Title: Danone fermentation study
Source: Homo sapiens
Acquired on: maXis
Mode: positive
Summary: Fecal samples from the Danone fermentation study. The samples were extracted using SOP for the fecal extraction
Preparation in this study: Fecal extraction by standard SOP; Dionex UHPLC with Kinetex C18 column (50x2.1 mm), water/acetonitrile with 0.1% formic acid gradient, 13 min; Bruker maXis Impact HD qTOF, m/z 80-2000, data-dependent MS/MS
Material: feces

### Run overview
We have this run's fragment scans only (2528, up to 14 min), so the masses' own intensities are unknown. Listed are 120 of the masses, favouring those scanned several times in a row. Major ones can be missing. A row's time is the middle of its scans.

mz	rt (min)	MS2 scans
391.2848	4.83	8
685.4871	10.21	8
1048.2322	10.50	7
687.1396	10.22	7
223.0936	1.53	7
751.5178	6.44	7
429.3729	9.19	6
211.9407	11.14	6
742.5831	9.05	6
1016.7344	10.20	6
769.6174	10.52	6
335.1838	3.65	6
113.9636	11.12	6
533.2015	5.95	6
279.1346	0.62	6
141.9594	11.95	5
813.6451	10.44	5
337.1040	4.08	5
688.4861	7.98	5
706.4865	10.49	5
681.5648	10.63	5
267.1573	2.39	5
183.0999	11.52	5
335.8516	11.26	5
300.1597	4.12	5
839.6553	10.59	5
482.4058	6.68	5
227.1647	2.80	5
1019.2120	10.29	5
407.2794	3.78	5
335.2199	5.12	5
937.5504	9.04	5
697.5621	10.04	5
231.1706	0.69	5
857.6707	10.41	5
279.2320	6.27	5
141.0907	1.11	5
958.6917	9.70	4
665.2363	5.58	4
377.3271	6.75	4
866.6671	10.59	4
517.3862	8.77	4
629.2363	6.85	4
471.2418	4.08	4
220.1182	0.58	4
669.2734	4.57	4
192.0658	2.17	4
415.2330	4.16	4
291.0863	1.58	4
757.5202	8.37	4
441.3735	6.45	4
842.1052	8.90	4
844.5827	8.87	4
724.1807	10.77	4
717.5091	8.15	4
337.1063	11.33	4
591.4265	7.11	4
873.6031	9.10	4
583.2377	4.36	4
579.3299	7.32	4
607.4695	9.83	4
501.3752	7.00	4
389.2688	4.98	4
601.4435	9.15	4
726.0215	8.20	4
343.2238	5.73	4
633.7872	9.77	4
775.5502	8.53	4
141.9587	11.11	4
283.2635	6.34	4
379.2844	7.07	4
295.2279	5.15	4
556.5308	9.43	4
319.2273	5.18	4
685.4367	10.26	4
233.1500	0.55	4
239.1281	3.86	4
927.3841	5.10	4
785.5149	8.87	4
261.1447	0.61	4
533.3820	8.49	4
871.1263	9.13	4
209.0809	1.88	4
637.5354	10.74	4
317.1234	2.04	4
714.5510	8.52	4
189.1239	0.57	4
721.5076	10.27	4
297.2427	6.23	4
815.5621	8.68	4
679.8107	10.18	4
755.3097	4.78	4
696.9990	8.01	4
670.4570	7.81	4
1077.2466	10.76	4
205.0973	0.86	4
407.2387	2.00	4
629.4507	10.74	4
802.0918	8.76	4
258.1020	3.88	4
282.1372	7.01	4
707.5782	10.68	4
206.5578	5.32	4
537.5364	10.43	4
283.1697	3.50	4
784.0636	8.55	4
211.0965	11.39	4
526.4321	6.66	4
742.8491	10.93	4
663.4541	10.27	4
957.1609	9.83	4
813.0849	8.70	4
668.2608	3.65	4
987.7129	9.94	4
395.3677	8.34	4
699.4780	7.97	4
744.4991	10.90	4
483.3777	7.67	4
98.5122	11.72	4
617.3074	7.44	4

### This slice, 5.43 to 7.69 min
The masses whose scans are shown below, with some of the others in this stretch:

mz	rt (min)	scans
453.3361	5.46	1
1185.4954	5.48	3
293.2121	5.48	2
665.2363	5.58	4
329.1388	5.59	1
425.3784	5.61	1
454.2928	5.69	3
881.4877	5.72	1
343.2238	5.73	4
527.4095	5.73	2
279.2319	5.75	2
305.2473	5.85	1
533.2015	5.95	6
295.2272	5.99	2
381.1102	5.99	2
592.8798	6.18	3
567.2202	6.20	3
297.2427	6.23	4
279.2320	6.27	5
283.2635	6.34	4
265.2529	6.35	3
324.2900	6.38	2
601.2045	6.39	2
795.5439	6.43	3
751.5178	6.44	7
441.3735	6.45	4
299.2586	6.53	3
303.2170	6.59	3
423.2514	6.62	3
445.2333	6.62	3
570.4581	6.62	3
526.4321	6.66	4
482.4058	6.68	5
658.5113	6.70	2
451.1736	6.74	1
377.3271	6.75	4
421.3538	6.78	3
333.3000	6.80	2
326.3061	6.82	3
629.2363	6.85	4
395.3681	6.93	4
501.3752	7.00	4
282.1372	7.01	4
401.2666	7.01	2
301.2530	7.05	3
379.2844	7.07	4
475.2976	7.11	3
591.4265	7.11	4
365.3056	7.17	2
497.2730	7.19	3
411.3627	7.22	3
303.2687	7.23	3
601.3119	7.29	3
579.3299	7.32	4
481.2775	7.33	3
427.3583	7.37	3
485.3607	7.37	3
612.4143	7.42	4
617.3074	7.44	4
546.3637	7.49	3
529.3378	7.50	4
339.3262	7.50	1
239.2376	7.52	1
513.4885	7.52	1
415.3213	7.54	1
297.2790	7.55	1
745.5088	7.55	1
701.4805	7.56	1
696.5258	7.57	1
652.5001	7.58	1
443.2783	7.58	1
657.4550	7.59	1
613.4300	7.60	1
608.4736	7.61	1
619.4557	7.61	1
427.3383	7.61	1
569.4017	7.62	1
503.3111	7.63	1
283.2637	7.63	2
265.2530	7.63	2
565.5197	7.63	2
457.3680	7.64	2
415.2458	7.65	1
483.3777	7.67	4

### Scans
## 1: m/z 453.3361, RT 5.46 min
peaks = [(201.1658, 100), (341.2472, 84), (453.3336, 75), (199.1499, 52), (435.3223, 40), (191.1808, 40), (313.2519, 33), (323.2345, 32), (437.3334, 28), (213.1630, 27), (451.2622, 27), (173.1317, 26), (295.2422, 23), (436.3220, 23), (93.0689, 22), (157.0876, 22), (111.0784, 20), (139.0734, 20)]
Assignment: Ion formula probably C30H45O3+.

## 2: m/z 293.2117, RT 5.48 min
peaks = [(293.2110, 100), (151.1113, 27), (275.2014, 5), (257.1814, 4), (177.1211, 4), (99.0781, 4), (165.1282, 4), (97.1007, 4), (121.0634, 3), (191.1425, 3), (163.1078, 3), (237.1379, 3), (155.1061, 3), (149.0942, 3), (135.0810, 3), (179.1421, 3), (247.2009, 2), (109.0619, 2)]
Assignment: The ion is C18H29O3+. Estimated probability 0.95.
Fragment ions: 97.1007 = C7H13+ (C11H16O3 lost); 135.0810 = C9H11O+ (C9H18O2 lost); 151.1113 = C10H15O+ (C8H14O2 lost); 155.1061 = C9H15O2+ (C9H14O lost); 165.1282 = C11H17O+ (C7H12O2 lost); 179.1421 = C12H19O+ (C6H10O2 lost); 191.1425 = C13H19O+ (C5H10O2 lost); 275.2014 = C18H27O2+ (H2O lost); 293.2110 = precursor

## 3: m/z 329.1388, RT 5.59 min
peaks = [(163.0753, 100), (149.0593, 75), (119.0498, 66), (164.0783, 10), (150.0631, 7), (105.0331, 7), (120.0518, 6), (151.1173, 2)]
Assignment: The ion is C19H21O5+. Estimated probability 1.00. Class: Benzene and substituted derivatives.
Fragment ions: 105.0331 = C7H5O+; 119.0498 = C8H7O+; 149.0593 = C9H9O2+ (C10H12O3 lost); 163.0753 = C10H11O2+ (C9H10O3 lost)

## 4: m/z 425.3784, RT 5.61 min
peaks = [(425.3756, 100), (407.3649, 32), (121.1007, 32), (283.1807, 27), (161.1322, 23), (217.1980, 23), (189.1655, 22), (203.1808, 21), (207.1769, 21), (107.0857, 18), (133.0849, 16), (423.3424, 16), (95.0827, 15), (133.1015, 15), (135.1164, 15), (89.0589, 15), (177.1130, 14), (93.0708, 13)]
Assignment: The ion is C30H49O+.

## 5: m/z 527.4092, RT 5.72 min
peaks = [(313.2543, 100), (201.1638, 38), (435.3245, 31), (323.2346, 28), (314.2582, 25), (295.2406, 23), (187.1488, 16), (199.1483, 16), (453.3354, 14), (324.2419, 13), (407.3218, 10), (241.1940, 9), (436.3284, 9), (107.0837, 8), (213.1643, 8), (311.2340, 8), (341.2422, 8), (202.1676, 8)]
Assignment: The ion is C34H55O4+. This scan alone may not settle the call.

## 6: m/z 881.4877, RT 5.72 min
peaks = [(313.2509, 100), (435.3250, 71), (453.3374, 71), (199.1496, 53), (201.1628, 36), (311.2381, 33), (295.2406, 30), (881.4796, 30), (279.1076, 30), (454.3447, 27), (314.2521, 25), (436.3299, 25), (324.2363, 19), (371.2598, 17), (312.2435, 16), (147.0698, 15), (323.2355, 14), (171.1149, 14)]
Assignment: The ion is C46H73O16+. Estimated probability 0.98.
Fragment ions: 201.1628 = C15H21+; 279.1076 = C11H19O8+; 295.2406 = C22H31+; 311.2381 = C22H31O+; 323.2355 = C23H31O+; 371.2598 = C24H35O3+; 435.3250 = C30H43O2+; 453.3374 = C30H45O3+; 454.3447 = C30H46O3+•; 881.4796 = precursor

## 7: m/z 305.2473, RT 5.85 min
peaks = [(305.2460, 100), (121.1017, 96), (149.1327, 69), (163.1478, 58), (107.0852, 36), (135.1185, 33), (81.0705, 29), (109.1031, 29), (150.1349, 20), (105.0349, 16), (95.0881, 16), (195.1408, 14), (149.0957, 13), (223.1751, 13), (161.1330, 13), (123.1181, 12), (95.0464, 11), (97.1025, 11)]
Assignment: The ion is C20H33O2+. Estimated probability 1.00.
Fragment ions: 81.0705 = C6H9+; 107.0852 = C8H11+ (C12H22O2 lost); 121.1017 = C9H13+ (C11H20O2 lost); 149.0957 = C10H13O+ (C10H20O lost); 149.1327 = C11H17+ (C9H16O2 lost); 161.1330 = C12H17+ (C8H16O2 lost); 163.1478 = C12H19+ (C8H14O2 lost); 305.2460 = precursor

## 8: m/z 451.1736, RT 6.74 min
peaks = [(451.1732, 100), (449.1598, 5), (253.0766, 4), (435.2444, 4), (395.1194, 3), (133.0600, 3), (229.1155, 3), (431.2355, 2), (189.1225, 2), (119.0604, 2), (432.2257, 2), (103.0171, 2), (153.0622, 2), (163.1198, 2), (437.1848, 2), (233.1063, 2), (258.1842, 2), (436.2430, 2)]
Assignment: Fragments with one fitting formula: 119.0604 C7H7N2+. No formula scored well. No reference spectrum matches.

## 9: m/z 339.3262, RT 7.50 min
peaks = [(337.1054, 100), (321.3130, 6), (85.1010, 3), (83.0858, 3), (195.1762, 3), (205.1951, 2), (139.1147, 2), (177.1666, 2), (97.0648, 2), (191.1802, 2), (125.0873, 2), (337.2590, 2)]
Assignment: The ion is C22H43O2+. This scan alone may not settle the call. Some main peaks are unassigned, so the spectrum may be mixed.

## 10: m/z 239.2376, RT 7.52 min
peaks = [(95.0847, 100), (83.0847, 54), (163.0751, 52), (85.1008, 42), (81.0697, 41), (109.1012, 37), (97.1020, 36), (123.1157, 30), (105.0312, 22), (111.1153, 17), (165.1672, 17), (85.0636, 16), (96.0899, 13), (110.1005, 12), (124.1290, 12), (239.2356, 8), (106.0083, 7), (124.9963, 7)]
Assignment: C16H31O+; most likely C16H32O2 as [M+H-H2O]+. No structure assigned. Estimated probability 0.89. Class: Fatty Acyls. This scan alone may not settle the call.
Fragment ions: 81.0697 = C6H9+ (C10H22O lost); 83.0847 = C6H11+ (C10H20O lost); 85.1008 = C6H13+ (C10H18O lost); 95.0847 = C7H11+ (C9H20O lost); 97.1020 = C7H13+ (C9H18O lost); 109.1012 = C8H13+ (C8H18O lost); 239.2356 = precursor

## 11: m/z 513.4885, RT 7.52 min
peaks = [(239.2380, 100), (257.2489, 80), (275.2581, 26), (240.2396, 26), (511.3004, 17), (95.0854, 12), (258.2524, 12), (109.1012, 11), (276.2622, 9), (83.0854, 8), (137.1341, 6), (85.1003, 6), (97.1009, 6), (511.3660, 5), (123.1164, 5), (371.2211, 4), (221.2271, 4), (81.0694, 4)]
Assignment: Appears at about the same time as scan 10, and together they fit one molecule, C16H32O2, as [M+H-H2O]+ there and [2M+H]+ here. The ion is then C32H65O4+.
Fragment ions: 83.0854 = C6H11+; 85.1003 = C6H13+; 95.0854 = C7H11+; 97.1009 = C7H13+; 109.1012 = C8H13+; 123.1164 = C9H15+; 221.2271 = C16H29+; 239.2380 = C16H31O+; 275.2581 = C16H35O3+

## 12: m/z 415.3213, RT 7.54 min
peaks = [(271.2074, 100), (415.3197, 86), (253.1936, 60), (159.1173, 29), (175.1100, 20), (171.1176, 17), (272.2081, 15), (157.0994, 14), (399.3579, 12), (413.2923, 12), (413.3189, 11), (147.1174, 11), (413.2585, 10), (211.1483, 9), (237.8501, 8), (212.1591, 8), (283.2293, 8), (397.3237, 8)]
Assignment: The ion is C27H43O3+.

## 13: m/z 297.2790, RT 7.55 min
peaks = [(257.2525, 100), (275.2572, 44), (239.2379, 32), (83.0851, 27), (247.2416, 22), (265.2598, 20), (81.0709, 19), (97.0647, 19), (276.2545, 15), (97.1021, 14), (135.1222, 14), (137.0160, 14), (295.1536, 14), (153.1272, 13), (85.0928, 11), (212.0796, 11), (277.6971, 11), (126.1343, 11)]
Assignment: Ion formula probably C19H37O2+. Some main peaks are unassigned, so the spectrum may be mixed.

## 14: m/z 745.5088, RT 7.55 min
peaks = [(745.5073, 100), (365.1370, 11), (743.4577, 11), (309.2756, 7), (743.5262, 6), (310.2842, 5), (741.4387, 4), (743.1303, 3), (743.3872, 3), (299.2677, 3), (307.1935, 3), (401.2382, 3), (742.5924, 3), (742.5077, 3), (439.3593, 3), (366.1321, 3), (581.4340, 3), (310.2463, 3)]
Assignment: Ion formula probably C38H74NaO12+. This scan alone may not settle the call.

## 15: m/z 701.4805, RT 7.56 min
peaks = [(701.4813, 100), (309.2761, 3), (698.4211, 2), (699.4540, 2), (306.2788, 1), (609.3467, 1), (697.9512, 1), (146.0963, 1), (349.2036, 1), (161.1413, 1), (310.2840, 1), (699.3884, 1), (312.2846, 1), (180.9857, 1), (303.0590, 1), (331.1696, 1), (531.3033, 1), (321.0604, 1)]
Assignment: Ion formula probably C36H70NaO11+. This scan alone may not settle the call.

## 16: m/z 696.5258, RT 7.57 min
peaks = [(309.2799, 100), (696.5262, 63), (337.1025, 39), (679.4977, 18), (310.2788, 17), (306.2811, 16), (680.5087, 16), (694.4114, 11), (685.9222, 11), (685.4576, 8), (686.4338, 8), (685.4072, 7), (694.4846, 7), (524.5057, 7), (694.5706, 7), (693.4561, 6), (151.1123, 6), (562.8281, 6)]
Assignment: Ion formula probably C36H74NO11+. This scan alone may not settle the call. Estimated probability 0.70.
Fragment ions: 151.1123 = C10H15O+; 309.2799 = C20H37O2+; 524.5057 = C33H66NO3+ (C3H8O8 lost); 679.4977 = C36H71O11+ (NH3 lost); 696.5262 = precursor

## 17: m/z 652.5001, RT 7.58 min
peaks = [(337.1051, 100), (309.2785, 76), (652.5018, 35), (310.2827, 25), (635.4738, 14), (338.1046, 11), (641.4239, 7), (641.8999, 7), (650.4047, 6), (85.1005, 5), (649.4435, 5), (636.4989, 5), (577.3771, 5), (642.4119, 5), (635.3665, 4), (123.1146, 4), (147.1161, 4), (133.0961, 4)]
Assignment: Ion formula probably C34H70NO10+. This scan alone may not settle the call.

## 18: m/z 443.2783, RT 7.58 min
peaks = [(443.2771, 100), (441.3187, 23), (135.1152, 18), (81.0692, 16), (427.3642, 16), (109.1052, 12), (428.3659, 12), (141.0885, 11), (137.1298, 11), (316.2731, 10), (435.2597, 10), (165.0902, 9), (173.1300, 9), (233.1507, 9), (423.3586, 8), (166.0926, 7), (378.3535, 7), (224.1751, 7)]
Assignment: Fragments with one fitting formula: 81.0692 C6H9+. No formula scored well. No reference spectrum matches.

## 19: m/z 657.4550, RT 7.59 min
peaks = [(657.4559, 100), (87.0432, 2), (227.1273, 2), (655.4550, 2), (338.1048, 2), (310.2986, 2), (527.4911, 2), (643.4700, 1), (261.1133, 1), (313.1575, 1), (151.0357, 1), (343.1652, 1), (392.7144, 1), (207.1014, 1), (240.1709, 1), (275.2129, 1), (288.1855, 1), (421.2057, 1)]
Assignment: Ion formula probably C34H66NaO10+. Another ion of the same compound would help confirm this.

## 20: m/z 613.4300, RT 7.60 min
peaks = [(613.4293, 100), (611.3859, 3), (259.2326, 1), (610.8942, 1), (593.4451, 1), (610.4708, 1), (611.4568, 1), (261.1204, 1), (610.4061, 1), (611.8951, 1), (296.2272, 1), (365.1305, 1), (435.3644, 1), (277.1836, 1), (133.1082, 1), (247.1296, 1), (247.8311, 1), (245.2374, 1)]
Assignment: Ion formula probably C32H62NaO9+. Another ion of the same compound would help confirm this.

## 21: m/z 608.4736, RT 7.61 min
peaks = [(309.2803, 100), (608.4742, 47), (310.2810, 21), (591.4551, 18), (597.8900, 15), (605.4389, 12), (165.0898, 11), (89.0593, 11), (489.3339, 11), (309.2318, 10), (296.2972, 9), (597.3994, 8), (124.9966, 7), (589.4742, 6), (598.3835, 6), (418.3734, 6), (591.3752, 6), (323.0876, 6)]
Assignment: C32H66NO9+; most likely C32H62O9 as [M+NH4]+. No structure assigned. This scan alone may not settle the call. Estimated probability 0.91.
Structure candidates for C32H62O9 [M+NH4]+, most likely first: CCCCCCCCC=CCCCCCCCC(=O)OCCOCCOCCOCCOCCOCCOCCO (in silico) 0.16; none of these 0.84
Fragment ions: 309.2803 = C20H37O2+; 608.4742 = precursor

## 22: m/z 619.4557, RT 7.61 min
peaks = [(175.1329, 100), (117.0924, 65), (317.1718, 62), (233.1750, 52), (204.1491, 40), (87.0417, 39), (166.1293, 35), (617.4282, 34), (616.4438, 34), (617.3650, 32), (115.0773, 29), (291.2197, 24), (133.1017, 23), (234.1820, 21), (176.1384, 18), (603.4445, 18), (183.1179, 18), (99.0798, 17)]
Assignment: Fragments with one fitting formula: 133.1017 C10H13+. No formula scored well. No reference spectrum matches.

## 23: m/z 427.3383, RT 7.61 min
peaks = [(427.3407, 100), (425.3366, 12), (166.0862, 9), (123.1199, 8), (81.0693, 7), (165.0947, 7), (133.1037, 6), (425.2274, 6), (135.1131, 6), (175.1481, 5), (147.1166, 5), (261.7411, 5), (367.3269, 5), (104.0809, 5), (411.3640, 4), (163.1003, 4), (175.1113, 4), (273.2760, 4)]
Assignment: Fragments with one fitting formula: 147.1166 C11H15+, 135.1131 C5H15N2O2+, 81.0693 C6H9+. No formula scored well. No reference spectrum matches.

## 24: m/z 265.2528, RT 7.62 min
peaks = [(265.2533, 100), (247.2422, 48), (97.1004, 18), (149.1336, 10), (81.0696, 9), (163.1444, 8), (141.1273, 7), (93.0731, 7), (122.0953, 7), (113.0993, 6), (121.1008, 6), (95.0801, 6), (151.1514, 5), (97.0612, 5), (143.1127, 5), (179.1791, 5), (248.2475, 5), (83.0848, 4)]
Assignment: The ion is C18H33O+. This scan alone may not settle the call. Estimated probability 0.98.
Fragment ions: 81.0696 = C6H9+ (C12H24O lost); 83.0848 = C6H11+ (C12H22O lost); 97.1004 = C7H13+ (C11H20O lost); 121.1008 = C9H13+ (C9H20O lost); 141.1273 = C9H17O+ (C9H16 lost); 179.1791 = C13H23+ (C5H10O lost); 247.2422 = C18H31+ (H2O lost); 265.2533 = precursor

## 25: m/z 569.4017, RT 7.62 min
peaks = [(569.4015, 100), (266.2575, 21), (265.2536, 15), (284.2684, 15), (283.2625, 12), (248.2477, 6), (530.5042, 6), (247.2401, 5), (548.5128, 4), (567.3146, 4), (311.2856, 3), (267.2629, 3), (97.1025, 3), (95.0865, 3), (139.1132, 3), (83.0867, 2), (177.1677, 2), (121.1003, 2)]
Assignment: Ion formula probably C30H58NaO8+. Another ion of the same compound would help confirm this.

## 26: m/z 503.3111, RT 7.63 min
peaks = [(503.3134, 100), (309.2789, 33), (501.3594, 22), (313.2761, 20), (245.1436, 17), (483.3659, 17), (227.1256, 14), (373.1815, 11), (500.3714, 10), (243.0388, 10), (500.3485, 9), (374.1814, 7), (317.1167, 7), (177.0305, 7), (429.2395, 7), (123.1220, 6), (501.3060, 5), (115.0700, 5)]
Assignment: No formula scored well. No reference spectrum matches.

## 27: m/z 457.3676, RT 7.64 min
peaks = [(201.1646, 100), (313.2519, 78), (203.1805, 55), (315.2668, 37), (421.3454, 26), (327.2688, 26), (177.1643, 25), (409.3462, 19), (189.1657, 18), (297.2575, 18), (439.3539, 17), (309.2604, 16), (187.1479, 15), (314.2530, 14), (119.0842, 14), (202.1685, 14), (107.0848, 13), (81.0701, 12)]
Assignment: C30H49O3+; most likely C30H48O3 as [M+H]+. No structure assigned. Estimated probability 0.73.
Fragment ions: 81.0701 = C6H9+; 107.0848 = C8H11+; 177.1643 = C13H21+; 187.1479 = C14H19+; 201.1646 = C15H21+; 297.2575 = C22H33+ (C8H16O3 lost); 313.2519 = C22H33O+ (C8H16O2 lost); 315.2668 = C22H35O+ (C8H14O2 lost); 327.2688 = C23H35O+ (C7H14O2 lost); 409.3462 = C29H45O+ (CH4O2 lost); 421.3454 = C30H45O+ (2 H2O lost)

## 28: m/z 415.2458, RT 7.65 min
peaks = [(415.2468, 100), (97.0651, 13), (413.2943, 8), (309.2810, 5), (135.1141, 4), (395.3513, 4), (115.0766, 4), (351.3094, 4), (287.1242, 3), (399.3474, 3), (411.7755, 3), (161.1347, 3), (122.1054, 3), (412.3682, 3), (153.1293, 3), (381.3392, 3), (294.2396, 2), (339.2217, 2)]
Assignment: Ion formula probably C23H36NaO5+. This spectrum alone may not be enough to confirm it.

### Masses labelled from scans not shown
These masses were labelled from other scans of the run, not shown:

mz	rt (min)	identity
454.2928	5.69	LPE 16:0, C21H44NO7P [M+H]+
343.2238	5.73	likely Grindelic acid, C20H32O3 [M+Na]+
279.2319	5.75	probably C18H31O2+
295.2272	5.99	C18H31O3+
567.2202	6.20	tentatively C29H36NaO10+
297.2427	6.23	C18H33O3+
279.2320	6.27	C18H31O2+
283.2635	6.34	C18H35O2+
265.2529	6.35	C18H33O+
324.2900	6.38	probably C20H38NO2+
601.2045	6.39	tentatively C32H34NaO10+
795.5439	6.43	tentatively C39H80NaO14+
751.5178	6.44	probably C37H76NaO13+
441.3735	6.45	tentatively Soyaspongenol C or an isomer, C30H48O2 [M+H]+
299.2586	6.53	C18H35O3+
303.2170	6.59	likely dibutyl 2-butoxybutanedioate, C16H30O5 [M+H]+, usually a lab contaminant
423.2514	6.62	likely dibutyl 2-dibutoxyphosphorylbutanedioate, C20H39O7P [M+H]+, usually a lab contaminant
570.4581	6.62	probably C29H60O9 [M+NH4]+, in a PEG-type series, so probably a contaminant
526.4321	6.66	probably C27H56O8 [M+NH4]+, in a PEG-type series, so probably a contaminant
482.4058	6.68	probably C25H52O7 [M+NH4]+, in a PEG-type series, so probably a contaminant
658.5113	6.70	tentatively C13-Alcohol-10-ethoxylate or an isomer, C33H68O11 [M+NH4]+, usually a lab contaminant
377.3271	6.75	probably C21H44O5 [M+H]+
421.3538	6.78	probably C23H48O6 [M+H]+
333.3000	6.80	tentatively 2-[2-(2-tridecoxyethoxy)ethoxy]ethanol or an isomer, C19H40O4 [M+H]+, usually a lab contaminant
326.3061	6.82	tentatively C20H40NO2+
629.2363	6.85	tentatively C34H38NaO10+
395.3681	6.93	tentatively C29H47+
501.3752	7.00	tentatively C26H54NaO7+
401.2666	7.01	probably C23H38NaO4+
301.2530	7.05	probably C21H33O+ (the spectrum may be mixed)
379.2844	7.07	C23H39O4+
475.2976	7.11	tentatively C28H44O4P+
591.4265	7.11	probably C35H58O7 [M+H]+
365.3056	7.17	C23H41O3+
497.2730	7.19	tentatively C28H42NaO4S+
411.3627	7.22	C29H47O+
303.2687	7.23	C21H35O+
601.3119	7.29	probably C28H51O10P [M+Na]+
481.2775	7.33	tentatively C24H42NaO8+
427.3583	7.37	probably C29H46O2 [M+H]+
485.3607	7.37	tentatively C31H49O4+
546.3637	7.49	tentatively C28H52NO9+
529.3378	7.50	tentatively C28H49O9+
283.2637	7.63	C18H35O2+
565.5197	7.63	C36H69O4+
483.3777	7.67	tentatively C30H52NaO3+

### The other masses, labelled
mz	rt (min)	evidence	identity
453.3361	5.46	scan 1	tentatively C30H45O3+
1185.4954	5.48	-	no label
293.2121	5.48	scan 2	C18H29O3+
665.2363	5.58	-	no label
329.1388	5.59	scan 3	C19H21O5+
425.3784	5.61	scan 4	probably C30H49O+
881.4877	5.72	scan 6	C46H73O16+
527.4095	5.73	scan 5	probably C34H55O4+
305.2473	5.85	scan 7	C20H33O2+
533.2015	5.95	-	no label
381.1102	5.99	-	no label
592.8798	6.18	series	probably an ethoxylated polymer, in a series 44.026 Da apart in neutral mass
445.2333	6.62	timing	probably [M+Na]+ of the molecule that gives 423.2514 (likely dibutyl 2-dibutoxyphosphorylbutanedioate), usually a lab contaminant
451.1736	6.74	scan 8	no label
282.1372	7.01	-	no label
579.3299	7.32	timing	probably [M+H]+ of the molecule that gives 601.3119 (C28H51O10P)
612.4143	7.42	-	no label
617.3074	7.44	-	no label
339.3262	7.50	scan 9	probably C22H43O2+ (the spectrum may be mixed)
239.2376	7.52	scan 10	probably C16H32O2 [M+H-H2O]+
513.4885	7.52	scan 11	probably C32H65O4+
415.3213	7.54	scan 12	probably C27H43O3+
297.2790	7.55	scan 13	tentatively C19H37O2+ (the spectrum may be mixed)
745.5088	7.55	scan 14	tentatively C38H74NaO12+
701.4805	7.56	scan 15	tentatively C36H70NaO11+
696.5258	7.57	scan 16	tentatively C36H74NO11+
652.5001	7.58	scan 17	tentatively C34H70NO10+
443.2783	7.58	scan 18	no label
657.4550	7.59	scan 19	tentatively C34H66NaO10+
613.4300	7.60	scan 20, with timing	probably [M+Na]+ of the molecule that gives 608.4736 (C32H62O9)
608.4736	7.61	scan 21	probably C32H62O9 [M+NH4]+
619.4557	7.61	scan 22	no label
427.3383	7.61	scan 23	no label
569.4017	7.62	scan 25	tentatively C30H58NaO8+
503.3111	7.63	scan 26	no label
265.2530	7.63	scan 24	probably C18H33O+
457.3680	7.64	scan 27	probably C30H48O3 [M+H]+
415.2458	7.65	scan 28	tentatively C23H36NaO5+

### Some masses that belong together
- At 6.62 min, 2 masses probably come from one molecule, likely dibutyl 2-dibutoxyphosphorylbutanedioate (C20H39O7P), usually a lab contaminant: 423.2514 [M+H]+ and 445.2333 [M+Na]+.
- At 7.29 min, 2 masses probably come from one molecule, C28H51O10P: 601.3119 [M+Na]+ and 579.3299 [M+H]+.
- At 7.61 min, 2 masses probably come from one molecule, C32H62O9: 608.4736 [M+NH4]+ and 613.4300 [M+Na]+.